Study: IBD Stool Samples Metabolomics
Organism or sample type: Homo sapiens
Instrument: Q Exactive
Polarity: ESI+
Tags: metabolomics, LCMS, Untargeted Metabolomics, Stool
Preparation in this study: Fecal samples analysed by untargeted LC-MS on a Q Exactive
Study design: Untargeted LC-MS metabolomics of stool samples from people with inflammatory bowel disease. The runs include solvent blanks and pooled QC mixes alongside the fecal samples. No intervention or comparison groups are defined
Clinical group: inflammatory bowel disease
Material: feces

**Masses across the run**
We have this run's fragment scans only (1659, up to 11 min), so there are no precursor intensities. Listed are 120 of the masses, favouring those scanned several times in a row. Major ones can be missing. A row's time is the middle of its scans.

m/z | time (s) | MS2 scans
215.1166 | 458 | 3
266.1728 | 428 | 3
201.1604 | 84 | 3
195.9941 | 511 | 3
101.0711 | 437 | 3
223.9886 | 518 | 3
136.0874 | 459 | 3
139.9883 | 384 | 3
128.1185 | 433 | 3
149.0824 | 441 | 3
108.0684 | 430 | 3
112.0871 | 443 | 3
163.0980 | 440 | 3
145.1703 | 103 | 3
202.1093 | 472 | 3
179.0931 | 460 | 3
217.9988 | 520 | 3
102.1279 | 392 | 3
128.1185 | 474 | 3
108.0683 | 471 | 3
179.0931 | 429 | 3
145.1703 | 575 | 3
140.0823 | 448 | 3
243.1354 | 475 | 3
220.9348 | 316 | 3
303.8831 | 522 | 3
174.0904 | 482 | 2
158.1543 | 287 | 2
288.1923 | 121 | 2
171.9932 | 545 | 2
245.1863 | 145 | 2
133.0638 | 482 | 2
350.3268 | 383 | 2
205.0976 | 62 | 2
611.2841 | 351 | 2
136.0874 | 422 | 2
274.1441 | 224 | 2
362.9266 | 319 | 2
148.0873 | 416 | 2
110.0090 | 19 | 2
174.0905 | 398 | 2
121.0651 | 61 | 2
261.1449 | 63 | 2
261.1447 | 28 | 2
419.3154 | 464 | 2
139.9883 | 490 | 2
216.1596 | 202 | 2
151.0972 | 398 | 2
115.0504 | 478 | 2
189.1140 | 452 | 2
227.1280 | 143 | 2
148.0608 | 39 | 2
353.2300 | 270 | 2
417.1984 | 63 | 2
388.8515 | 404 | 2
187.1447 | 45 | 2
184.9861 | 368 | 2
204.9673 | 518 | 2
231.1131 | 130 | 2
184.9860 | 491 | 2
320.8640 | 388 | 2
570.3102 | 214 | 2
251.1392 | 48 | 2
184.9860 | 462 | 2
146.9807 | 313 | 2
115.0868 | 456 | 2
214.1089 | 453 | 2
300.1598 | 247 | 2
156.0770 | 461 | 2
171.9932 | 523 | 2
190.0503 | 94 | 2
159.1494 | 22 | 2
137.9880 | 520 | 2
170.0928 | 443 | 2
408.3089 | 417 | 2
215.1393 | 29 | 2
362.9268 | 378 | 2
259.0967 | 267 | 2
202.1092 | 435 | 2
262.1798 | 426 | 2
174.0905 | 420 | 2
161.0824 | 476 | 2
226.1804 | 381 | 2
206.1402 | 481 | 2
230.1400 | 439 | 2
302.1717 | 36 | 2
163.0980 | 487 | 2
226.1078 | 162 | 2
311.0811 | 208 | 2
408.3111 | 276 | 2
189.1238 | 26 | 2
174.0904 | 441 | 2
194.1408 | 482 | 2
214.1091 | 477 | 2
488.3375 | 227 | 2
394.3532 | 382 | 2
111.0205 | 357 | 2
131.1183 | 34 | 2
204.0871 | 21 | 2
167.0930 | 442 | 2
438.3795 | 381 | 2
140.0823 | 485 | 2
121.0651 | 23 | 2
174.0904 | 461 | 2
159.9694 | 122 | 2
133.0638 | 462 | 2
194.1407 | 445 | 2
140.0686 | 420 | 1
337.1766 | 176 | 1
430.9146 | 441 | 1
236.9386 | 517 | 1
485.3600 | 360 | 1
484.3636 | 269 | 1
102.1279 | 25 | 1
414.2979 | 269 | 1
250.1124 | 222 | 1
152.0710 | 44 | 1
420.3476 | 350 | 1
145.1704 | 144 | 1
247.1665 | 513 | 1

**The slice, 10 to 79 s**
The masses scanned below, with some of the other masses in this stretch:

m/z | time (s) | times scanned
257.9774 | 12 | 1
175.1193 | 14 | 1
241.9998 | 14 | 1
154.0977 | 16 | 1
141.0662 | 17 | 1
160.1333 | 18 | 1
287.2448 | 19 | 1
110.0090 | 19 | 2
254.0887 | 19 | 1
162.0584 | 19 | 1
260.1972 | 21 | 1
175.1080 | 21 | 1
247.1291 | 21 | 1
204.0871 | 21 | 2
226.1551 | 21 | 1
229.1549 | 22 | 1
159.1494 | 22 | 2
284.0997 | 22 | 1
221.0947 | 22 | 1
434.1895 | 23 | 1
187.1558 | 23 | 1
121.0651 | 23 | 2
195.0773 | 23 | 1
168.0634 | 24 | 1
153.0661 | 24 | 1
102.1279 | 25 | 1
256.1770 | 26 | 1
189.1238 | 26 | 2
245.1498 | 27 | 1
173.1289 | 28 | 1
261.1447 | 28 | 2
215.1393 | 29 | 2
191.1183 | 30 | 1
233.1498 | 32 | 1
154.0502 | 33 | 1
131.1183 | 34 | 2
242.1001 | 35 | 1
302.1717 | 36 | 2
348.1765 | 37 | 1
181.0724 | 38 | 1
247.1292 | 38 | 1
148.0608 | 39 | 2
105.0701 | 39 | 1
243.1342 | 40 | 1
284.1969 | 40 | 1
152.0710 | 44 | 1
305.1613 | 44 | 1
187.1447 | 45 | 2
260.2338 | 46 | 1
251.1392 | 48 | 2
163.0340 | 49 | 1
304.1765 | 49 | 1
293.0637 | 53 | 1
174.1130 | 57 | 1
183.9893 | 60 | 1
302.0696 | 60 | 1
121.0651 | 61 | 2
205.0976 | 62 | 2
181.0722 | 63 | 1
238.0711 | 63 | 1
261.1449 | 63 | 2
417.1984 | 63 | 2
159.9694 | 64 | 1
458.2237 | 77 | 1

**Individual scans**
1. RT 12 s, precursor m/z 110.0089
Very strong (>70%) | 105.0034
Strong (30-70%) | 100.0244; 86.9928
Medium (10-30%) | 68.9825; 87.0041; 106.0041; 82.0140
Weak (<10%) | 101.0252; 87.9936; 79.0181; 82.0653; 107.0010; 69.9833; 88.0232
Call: Probably not a sample metabolite as such: magnesium adduct ion, MgC3H4NO2+. Confidence 0.96.

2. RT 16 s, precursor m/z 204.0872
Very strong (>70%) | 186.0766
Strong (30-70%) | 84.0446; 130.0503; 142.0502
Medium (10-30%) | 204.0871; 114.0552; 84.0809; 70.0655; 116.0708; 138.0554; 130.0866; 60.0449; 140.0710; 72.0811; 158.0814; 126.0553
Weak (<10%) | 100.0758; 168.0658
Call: Ion C8H14NO5+, likely [M+H]+ of C8H13NO5; structure open. Confidence 0.83.
Fragment ions:
  204.0871 C8H14NO5+ (precursor)
  186.0766 C8H12NO4+
  168.0658 C8H10NO3+
  158.0814 C7H12NO3+
  142.0502 C6H8NO3+
  140.0710 C7H10NO2+
  138.0554 C7H8NO2+
  130.0866 C6H12NO2+
  130.0503 C5H8NO3+
  126.0553 C6H8NO2+
  116.0708 C5H10NO2+
  114.0552 C5H8NO2+
  100.0758 C5H10NO+
  84.0809 C5H10N+
  84.0446 C4H6NO+
  72.0811 C4H10N+
  70.0655 C4H8N+
  60.0449 C2H6NO+

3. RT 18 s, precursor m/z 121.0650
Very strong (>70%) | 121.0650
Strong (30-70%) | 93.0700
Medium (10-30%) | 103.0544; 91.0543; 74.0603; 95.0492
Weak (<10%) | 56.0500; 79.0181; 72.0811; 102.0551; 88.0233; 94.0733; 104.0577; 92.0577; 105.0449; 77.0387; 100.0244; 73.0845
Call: Ion formula C8H9O+; adduct and structure open. This scan alone may not settle the call. Confidence 0.98.
Fragment ions:
  121.0650 C8H9O+ (precursor)
  103.0544 C8H7+
  95.0492 C6H7O+
  93.0700 C7H9+
  91.0543 C7H7+
  79.0181 C5H3O+

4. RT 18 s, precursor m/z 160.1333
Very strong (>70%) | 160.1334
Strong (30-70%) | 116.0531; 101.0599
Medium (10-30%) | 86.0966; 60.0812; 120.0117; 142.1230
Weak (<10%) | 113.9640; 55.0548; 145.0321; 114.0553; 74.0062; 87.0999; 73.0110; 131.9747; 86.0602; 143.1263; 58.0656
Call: Ion formula C8H18NO2+; adduct and structure open. This scan alone may not settle the call. Confidence 0.97.
Fragment ions:
  160.1334 C8H18NO2+ (precursor)
  142.1230 C8H16NO+
  101.0599 C5H9O2+
  86.0966 C5H12N+
  86.0602 C4H8NO+
  60.0812 C3H10N+
  58.0656 C3H8N+
  55.0548 C4H7+

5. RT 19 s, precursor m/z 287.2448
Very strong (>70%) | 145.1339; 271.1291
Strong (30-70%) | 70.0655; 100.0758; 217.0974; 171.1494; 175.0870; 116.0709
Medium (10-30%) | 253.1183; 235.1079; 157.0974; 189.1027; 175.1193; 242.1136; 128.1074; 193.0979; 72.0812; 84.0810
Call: Tentatively N1,N12-Diacetylspermine, CC(=O)NCCCNCCCCNCCCNC(C)=O (C14H30N4O2, [M+H]+). This scan alone may not settle the call. Confidence 0.67.
Structure candidates for C14H30N4O2 [M+H]+, most likely first:
  N1,N12-Diacetylspermine, CC(=O)NCCCNCCCCNCCCNC(C)=O 0.67
  something else 0.33
Fragment ions:
  175.1193 C6H15N4O2+
  171.1494 C9H19N2O+
  157.0974 C7H13N2O2+
  145.1339 C7H17N2O+
  128.1074 C7H14NO+
  116.0709 C5H10NO2+
  100.0758 C5H10NO+
  84.0810 C5H10N+
  72.0812 C4H10N+
  70.0655 C4H8N+

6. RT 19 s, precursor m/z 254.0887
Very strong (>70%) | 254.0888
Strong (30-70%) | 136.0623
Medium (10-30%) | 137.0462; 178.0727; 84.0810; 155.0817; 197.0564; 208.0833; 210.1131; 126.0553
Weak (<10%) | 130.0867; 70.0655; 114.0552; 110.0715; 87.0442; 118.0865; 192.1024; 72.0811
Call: Ion formula C9H12N5O4+; adduct and structure open. Confidence 1.00.
Fragment ions:
  254.0888 C9H12N5O4+ (precursor)
  208.0833 C8H10N5O2+
  197.0564 C8H9N2O4+
  178.0727 C7H8N5O+
  155.0817 C7H11N2O2+
  137.0462 C5H5N4O+
  136.0623 C5H6N5+
  130.0867 C6H12NO2+
  126.0553 C6H8NO2+
  114.0552 C5H8NO2+
  110.0715 C5H8N3+
  87.0442 C4H7O2+
  84.0810 C5H10N+
  70.0655 C4H8N+

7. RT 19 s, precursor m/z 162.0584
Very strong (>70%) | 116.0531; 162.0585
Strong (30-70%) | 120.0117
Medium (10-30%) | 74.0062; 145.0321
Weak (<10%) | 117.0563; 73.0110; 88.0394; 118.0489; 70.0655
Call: Tentatively S-allyl-L-cysteine, C=CCSCC(N)C(=O)O (C6H11NO2S, [M+H]+). Confidence 0.58.
Structure candidates for C6H11NO2S [M+H]+, most likely first:
  S-allyl-L-cysteine, C=CCSCC(N)C(=O)O 0.58
  6-methylthiomorpholine-3-carboxylic acid, CC1CNC(C(=O)O)CS1 0.05
  5-methylthiomorpholine-3-carboxylic acid, CC1CSCC(C(=O)O)N1 0.03
  something else 0.34
Fragment ions:
  162.0585 C6H12NO2S+ (precursor)
  145.0321 C6H9O2S+
  120.0117 C3H6NO2S+
  116.0531 C5H10NS+
  74.0062 C2H4NS+
  73.0110 C3H5S+

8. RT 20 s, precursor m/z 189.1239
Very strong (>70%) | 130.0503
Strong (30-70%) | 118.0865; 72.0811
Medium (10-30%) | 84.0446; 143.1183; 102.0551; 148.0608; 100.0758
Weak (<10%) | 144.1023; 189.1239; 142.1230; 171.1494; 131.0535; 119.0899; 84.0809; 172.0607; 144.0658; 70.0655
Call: Ion C8H17N2O3+, likely [M+H]+ of C8H16N2O3; structure open. Confidence 0.76.
Fragment ions:
  189.1239 C8H17N2O3+ (precursor)
  144.1023 C7H14NO2+
  143.1183 C7H15N2O+
  130.0503 C5H8NO3+
  118.0865 C5H12NO2+
  102.0551 C4H8NO2+
  100.0758 C5H10NO+
  84.0446 C4H6NO+
  72.0811 C4H10N+

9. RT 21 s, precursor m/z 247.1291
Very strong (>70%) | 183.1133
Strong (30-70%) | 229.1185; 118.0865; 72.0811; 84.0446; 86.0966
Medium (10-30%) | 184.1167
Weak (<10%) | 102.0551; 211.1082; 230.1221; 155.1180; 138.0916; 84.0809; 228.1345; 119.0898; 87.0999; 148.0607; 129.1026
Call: Tentatively H-glu-val-oh, CC(C)C(NC(=O)C(N)CCC(=O)O)C(=O)O or a related isomer (C10H18N2O5, [M+H]+). Confidence 0.64. Likely class: Carboxylic acids and derivatives.
Fragment ions:
  229.1185 C10H17N2O4+
  211.1082 C10H15N2O3+
  183.1133 C9H15N2O2+
  155.1180 C8H15N2O+
  138.0916 C8H12NO+
  118.0865 C5H12NO2+
  102.0551 C4H8NO2+
  86.0966 C5H12N+
  84.0446 C4H6NO+
  72.0811 C4H10N+

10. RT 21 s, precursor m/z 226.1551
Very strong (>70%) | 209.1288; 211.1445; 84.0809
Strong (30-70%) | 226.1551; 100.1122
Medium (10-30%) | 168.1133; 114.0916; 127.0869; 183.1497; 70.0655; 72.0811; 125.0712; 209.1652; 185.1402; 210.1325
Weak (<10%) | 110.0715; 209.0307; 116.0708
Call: Ion formula C11H20N3O2+; adduct and structure open. Confidence 0.93.
Fragment ions:
  226.1551 C11H20N3O2+ (precursor)
  209.1288 C11H17N2O2+
  183.1497 C10H19N2O+
  168.1133 C8H14N3O+
  127.0869 C6H11N2O+
  125.0712 C6H9N2O+
  116.0708 C5H10NO2+
  114.0916 C6H12NO+
  110.0715 C5H8N3+
  100.1122 C6H14N+
  84.0809 C5H10N+
  72.0811 C4H10N+
  70.0655 C4H8N+

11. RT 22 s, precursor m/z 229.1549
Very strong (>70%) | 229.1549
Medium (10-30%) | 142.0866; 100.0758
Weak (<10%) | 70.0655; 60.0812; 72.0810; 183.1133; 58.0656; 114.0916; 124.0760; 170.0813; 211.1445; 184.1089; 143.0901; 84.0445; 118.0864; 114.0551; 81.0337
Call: Tentatively Tmap, CC(C(=O)N1CCCC1C(=O)[O-])[N+](C)(C)C (C11H21N2O3, [M]+). Confidence 0.67. Likely class: Carboxylic acids and derivatives.
Structure candidates for C11H20N2O3 [M]+, most likely first:
  Tmap, CC(C(=O)N1CCCC1C(=O)[O-])[N+](C)(C)C 0.67
  something else 0.33
Fragment ions:
  229.1549 C11H21N2O3+ (precursor)
  211.1445 C11H19N2O2+
  183.1133 C9H15N2O2+
  170.0813 C8H12NO3+
  142.0866 C7H12NO2+
  124.0760 C7H10NO+
  118.0864 C5H12NO2+
  114.0916 C6H12NO+
  114.0551 C5H8NO2+
  100.0758 C5H10NO+
  84.0445 C4H6NO+
  81.0337 C5H5O+
  72.0810 C4H10N+
  70.0655 C4H8N+
  60.0812 C3H10N+
  58.0656 C3H8N+

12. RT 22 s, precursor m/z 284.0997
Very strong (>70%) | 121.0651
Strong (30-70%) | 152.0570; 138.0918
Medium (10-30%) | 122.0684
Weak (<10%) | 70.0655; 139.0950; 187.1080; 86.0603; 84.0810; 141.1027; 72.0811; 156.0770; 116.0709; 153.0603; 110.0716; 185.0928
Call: Ion C10H14N5O5+, likely [M+H]+ of C10H13N5O5; structure open. This scan alone may not settle the call. Confidence 0.85.
Structure candidates for C10H13N5O5 [M+H]+, most likely first:
  Guanosine, Nc1nc2c(ncn2C2OC(CO)C(O)C2O)c(=O)[nH]1 0.07
  O=c1[nH]c(NC2OCC(O)C(O)C2O)nc2nc[nH]c12 0.03
  something else 0.90
Fragment ions:
  152.0570 C5H6N5O+
  138.0918 C8H12NO+
  70.0655 C4H8N+

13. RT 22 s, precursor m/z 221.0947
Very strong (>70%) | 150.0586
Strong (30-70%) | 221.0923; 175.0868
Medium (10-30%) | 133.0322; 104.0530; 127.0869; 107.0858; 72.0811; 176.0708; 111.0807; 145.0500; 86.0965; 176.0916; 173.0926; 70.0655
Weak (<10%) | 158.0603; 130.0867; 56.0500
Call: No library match. No formula scored well. Small ions: 173.0926 C7H13N2O3+, 130.0867 C6H12NO2+, 127.0869 C6H11N2O+, 111.0807 C7H11O+, 107.0858 C8H11+, 86.0965 C5H12N+, 72.0811 C4H10N+, 70.0655 C4H8N+, 56.0500 C3H6N+.

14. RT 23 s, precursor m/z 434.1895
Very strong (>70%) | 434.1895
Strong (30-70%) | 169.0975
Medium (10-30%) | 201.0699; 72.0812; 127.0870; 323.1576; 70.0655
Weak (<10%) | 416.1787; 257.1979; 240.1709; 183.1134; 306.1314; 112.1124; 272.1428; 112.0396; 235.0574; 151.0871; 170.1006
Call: Ion C17H32N5O4S2+, likely [M+H]+ of C17H31N5O4S2; structure open. Confidence 0.87. Likely class: Carboxylic acids and derivatives.
Fragment ions:
  434.1895 C17H32N5O4S2+ (precursor)
  416.1787 C17H30N5O3S2+
  323.1576 C12H27N4O2S2+
  306.1314 C12H24N3O2S2+
  272.1428 C12H22N3O2S+
  257.1979 C12H25N4O2+
  240.1709 C12H22N3O2+
  183.1134 C9H15N2O2+
  169.0975 C8H13N2O2+
  151.0871 C8H11N2O+
  127.0870 C6H11N2O+
  112.1124 C7H14N+
  112.0396 C5H6NO2+
  72.0812 C4H10N+
  70.0655 C4H8N+

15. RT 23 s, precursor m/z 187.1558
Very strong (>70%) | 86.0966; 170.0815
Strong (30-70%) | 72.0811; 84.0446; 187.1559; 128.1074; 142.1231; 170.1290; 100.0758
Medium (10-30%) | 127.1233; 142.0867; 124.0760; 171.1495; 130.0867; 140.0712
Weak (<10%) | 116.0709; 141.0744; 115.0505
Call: Tentatively C3:0 Agmatine, CCC(=O)NCCCCNC(=N)N or a related isomer (C8H18N4O, [M+H]+). Confidence 0.59.
Structure candidates for C8H18N4O [M+H]+, most likely first:
  C3:0 Agmatine, CCC(=O)NCCCCNC(=N)N 0.34
  something else 0.66
Fragment ions:
  187.1559 C8H19N4O+ (precursor)
  170.1290 C8H16N3O+
  128.1074 C7H14NO+
  127.1233 C7H15N2+
  100.0758 C5H10NO+
  86.0966 C5H12N+
  84.0446 C4H6NO+
  72.0811 C4H10N+

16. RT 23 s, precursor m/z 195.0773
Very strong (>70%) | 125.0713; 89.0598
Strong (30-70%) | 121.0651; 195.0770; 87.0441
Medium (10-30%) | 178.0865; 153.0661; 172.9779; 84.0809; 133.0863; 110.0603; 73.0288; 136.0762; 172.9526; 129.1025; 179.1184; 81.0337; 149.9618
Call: Tentative composition C9H11N2O3+. This scan alone may not settle the call. Confidence 0.58.
Fragment ions:
  195.0770 C9H11N2O3+ (precursor)
  153.0661 C7H9N2O2+
  136.0762 C8H10NO+
  125.0713 C6H9N2O+
  121.0651 C8H9O+
  110.0603 C6H8NO+
  87.0441 C4H7O2+
  81.0337 C5H5O+
  73.0288 C3H5O2+

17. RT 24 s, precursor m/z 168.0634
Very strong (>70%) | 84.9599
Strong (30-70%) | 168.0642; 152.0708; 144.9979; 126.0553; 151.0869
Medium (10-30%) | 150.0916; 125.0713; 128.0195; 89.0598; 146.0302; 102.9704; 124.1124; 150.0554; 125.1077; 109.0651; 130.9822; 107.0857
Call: Ion formula C6H11NNaO3+; adduct and structure open. Another ion of the same compound would help confirm this. Much of the strong signal is not assigned to this ion.

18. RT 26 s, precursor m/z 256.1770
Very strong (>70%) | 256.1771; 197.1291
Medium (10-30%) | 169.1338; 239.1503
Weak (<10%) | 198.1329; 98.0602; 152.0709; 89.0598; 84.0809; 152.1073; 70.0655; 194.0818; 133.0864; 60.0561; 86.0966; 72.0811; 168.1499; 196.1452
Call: Ion C11H22N5O2+, likely [M+H]+ of C11H21N5O2; structure open. Confidence 0.97.
Structure candidates for C11H21N5O2 [M+H]+, most likely first:
  CC(C)C1NC(=O)C(CCCNC(=N)N)NC1=O (in silico) 0.18
  something else 0.82
Fragment ions:
  256.1771 C11H22N5O2+ (precursor)
  239.1503 C11H19N4O2+
  197.1291 C10H17N2O2+
  169.1338 C9H17N2O+
  152.1073 C9H14NO+
  152.0709 C8H10NO2+
  98.0602 C5H8NO+
  84.0809 C5H10N+
  70.0655 C4H8N+

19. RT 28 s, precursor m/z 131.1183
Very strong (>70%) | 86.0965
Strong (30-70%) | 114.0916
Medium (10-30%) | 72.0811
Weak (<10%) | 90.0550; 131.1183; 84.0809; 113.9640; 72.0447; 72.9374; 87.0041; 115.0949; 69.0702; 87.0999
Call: Ion formula C6H15N2O+; adduct and structure open. May be an in-source fragment. Confidence 1.00.
Fragment ions:
  131.1183 C6H15N2O+ (precursor)
  114.0916 C6H12NO+
  86.0965 C5H12N+
  84.0809 C5H10N+
  72.0811 C4H10N+

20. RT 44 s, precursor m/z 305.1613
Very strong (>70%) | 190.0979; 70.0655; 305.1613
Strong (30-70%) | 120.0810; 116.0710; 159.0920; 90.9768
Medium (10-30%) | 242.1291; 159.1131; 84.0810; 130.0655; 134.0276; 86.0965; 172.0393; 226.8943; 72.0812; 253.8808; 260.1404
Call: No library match. Formula candidates: C15H21N4O3+ 0.58. Top candidate: [M+H]+ of C15H20N4O3. Under C15H21N4O3+: peaks explained: 260.1404 C14H18N3O2+, 242.1291 C14H16N3O+, 190.0979 C10H12N3O+, 172.0393 C10H6NO2+, 159.1131 C7H15N2O2+, 159.0920 C10H11N2+, 130.0655 C9H8N+, 120.0810 C8H10N+, 116.0710 C5H10NO2+, 86.0965 C5H12N+, 84.0810 C5H10N+, 72.0812 C4H10N+, 70.0655 C4H8N+. Neutral losses: CH3NO to 260.1404.

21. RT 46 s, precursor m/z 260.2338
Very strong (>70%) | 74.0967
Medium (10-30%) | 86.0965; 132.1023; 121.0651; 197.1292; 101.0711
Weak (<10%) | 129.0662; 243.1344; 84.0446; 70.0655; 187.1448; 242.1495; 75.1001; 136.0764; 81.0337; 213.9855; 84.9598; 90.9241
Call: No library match. Formula candidates: C13H30N3O2+ 0.14. Small ions: 132.1023 C6H14NO2+, 101.0711 C4H9N2O+, 86.0965 C5H12N+, 74.0967 C4H12N+, 70.0655 C4H8N+.

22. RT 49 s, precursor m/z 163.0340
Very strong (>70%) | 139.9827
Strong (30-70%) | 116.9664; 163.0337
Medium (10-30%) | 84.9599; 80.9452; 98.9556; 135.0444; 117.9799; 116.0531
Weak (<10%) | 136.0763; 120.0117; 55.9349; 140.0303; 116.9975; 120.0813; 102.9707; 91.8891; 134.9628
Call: Reads as inorganic or metal-containing ion. Confidence 0.80.

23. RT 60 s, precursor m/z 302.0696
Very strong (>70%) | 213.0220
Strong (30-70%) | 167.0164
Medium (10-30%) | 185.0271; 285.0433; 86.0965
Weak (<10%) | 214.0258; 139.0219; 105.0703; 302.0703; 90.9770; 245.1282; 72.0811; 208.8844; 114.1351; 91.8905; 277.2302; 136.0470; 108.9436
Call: Ion formula C12H16NO6S+; adduct and structure open. Confidence 0.98.
Structure candidates for C12H15NO6S [M+H]+, most likely first:
  NC(CSc1cc(CCC(=O)O)cc(O)c1O)C(=O)O (in silico) 0.12
  something else 0.88
Fragment ions:
  302.0703 C12H16NO6S+ (precursor)
  285.0433 C12H13O6S+
  213.0220 C9H9O4S+
  185.0271 C8H9O3S+
  167.0164 C8H7O2S+
  139.0219 C7H7OS+
  105.0703 C8H9+
  86.0965 C5H12N+
  72.0811 C4H10N+

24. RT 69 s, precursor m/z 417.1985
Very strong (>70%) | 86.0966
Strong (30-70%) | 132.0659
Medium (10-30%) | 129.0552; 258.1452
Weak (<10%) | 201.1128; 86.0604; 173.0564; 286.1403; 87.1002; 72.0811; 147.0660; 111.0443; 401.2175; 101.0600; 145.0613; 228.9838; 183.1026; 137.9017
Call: Ion C17H29N4O8+, likely [M+H]+ of C17H28N4O8; structure open. Confidence 0.98.
Structure candidates for C17H28N4O8 [M+H]+, most likely first:
  CCC(C)C(NC(=O)C(CC(=O)O)NC(=O)CN)C(=O)N1CC(O)CC1C(=O)O (in silico) 0.15
  CC(C)CC(NC(=O)C(CC(=O)O)NC(=O)CN)C(=O)N1CC(O)CC1C(=O)O (in silico) 0.04
  something else 0.81
Fragment ions:
  286.1403 C12H20N3O5+
  258.1452 C11H20N3O4+
  201.1128 C10H17O4+
  173.0564 C6H9N2O4+
  145.0613 C5H9N2O3+
  132.0659 C5H10NO3+
  129.0552 C6H9O3+
  111.0443 C6H7O2+
  101.0600 C5H9O2+
  86.0966 C5H12N+
  86.0604 C4H8NO+
  72.0811 C4H10N+

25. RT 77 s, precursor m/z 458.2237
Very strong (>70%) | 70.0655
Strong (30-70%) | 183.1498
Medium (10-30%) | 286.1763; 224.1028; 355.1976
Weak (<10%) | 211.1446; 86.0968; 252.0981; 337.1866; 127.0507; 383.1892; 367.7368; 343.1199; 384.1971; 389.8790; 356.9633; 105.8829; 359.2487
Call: Ion C19H32N5O8+, likely [M+H]+ of C19H31N5O8; structure open. Confidence 0.95. Likely class: Polypeptides.
Fragment ions:
  355.1976 C16H27N4O5+
  337.1866 C15H29O8+
  286.1763 C13H24N3O4+
  252.0981 C11H14N3O4+
  224.1028 C10H14N3O3+
  211.1446 C11H19N2O2+
  183.1498 C10H19N2O+
  127.0507 C5H7N2O2+
  86.0968 C5H12N+
  70.0655 C4H8N+

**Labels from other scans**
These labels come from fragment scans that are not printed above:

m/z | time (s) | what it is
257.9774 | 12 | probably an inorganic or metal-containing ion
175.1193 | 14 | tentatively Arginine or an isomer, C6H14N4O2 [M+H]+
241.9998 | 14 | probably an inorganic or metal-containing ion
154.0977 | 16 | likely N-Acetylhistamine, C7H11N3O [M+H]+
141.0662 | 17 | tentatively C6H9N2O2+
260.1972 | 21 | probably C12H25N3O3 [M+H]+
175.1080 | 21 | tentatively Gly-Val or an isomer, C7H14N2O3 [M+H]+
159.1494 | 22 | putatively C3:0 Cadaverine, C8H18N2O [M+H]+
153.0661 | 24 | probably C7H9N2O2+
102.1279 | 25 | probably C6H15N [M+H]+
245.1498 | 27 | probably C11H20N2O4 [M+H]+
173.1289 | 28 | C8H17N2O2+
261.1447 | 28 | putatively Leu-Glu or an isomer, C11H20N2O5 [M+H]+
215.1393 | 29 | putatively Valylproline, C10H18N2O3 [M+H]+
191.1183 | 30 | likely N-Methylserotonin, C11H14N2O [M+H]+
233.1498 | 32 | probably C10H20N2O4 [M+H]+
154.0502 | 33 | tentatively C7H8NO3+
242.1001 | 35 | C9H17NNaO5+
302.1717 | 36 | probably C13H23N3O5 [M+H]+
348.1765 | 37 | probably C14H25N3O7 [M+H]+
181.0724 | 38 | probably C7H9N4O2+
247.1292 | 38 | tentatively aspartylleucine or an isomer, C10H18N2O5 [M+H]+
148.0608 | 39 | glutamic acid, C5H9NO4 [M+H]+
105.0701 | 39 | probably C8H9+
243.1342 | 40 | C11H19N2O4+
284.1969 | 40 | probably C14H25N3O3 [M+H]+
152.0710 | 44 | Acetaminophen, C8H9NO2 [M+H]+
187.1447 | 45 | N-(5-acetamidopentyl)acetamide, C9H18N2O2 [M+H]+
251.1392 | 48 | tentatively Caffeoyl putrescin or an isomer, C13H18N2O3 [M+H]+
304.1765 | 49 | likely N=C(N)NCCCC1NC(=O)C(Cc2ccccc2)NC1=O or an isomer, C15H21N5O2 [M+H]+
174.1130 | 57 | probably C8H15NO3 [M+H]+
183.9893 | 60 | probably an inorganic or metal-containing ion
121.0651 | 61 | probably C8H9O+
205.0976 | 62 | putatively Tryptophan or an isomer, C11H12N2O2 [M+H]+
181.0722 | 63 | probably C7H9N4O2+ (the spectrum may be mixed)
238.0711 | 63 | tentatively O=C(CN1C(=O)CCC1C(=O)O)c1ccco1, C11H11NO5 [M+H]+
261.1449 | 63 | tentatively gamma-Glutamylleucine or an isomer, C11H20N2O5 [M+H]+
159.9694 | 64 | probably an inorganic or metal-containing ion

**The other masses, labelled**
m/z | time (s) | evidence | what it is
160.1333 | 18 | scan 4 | probably C8H18NO2+
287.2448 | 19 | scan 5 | tentatively N1,N12-Diacetylspermine, C14H30N4O2 [M+H]+
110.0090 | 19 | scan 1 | probably a magnesium adduct ion
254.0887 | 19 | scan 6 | C9H12N5O4+
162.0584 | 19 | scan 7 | tentatively S-allyl-L-cysteine, C6H11NO2S [M+H]+
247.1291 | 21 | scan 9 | tentatively H-glu-val-oh or an isomer, C10H18N2O5 [M+H]+
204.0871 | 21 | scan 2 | probably C8H13NO5 [M+H]+
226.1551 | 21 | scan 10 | C11H20N3O2+
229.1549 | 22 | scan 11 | tentatively Tmap, C11H21N2O3 [M]+
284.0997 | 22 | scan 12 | probably C10H13N5O5 [M+H]+
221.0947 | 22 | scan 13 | unknown
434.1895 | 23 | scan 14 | probably C17H31N5O4S2 [M+H]+
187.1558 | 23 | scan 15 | tentatively C3:0 Agmatine or an isomer, C8H18N4O [M+H]+
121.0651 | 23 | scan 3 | probably C8H9O+
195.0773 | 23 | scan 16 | tentatively C9H11N2O3+
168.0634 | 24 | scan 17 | probably C6H11NNaO3+ (the spectrum may be mixed)
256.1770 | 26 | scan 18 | probably C11H21N5O2 [M+H]+
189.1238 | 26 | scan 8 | probably C8H16N2O3 [M+H]+
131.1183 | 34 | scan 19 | C6H15N2O+
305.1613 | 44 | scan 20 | unknown
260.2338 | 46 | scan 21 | unknown
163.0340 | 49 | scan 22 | probably an inorganic or metal-containing ion
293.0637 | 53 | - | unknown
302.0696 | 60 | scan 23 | C12H16NO6S+
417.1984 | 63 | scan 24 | probably C17H28N4O8 [M+H]+
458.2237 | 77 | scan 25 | probably C19H31N5O8 [M+H]+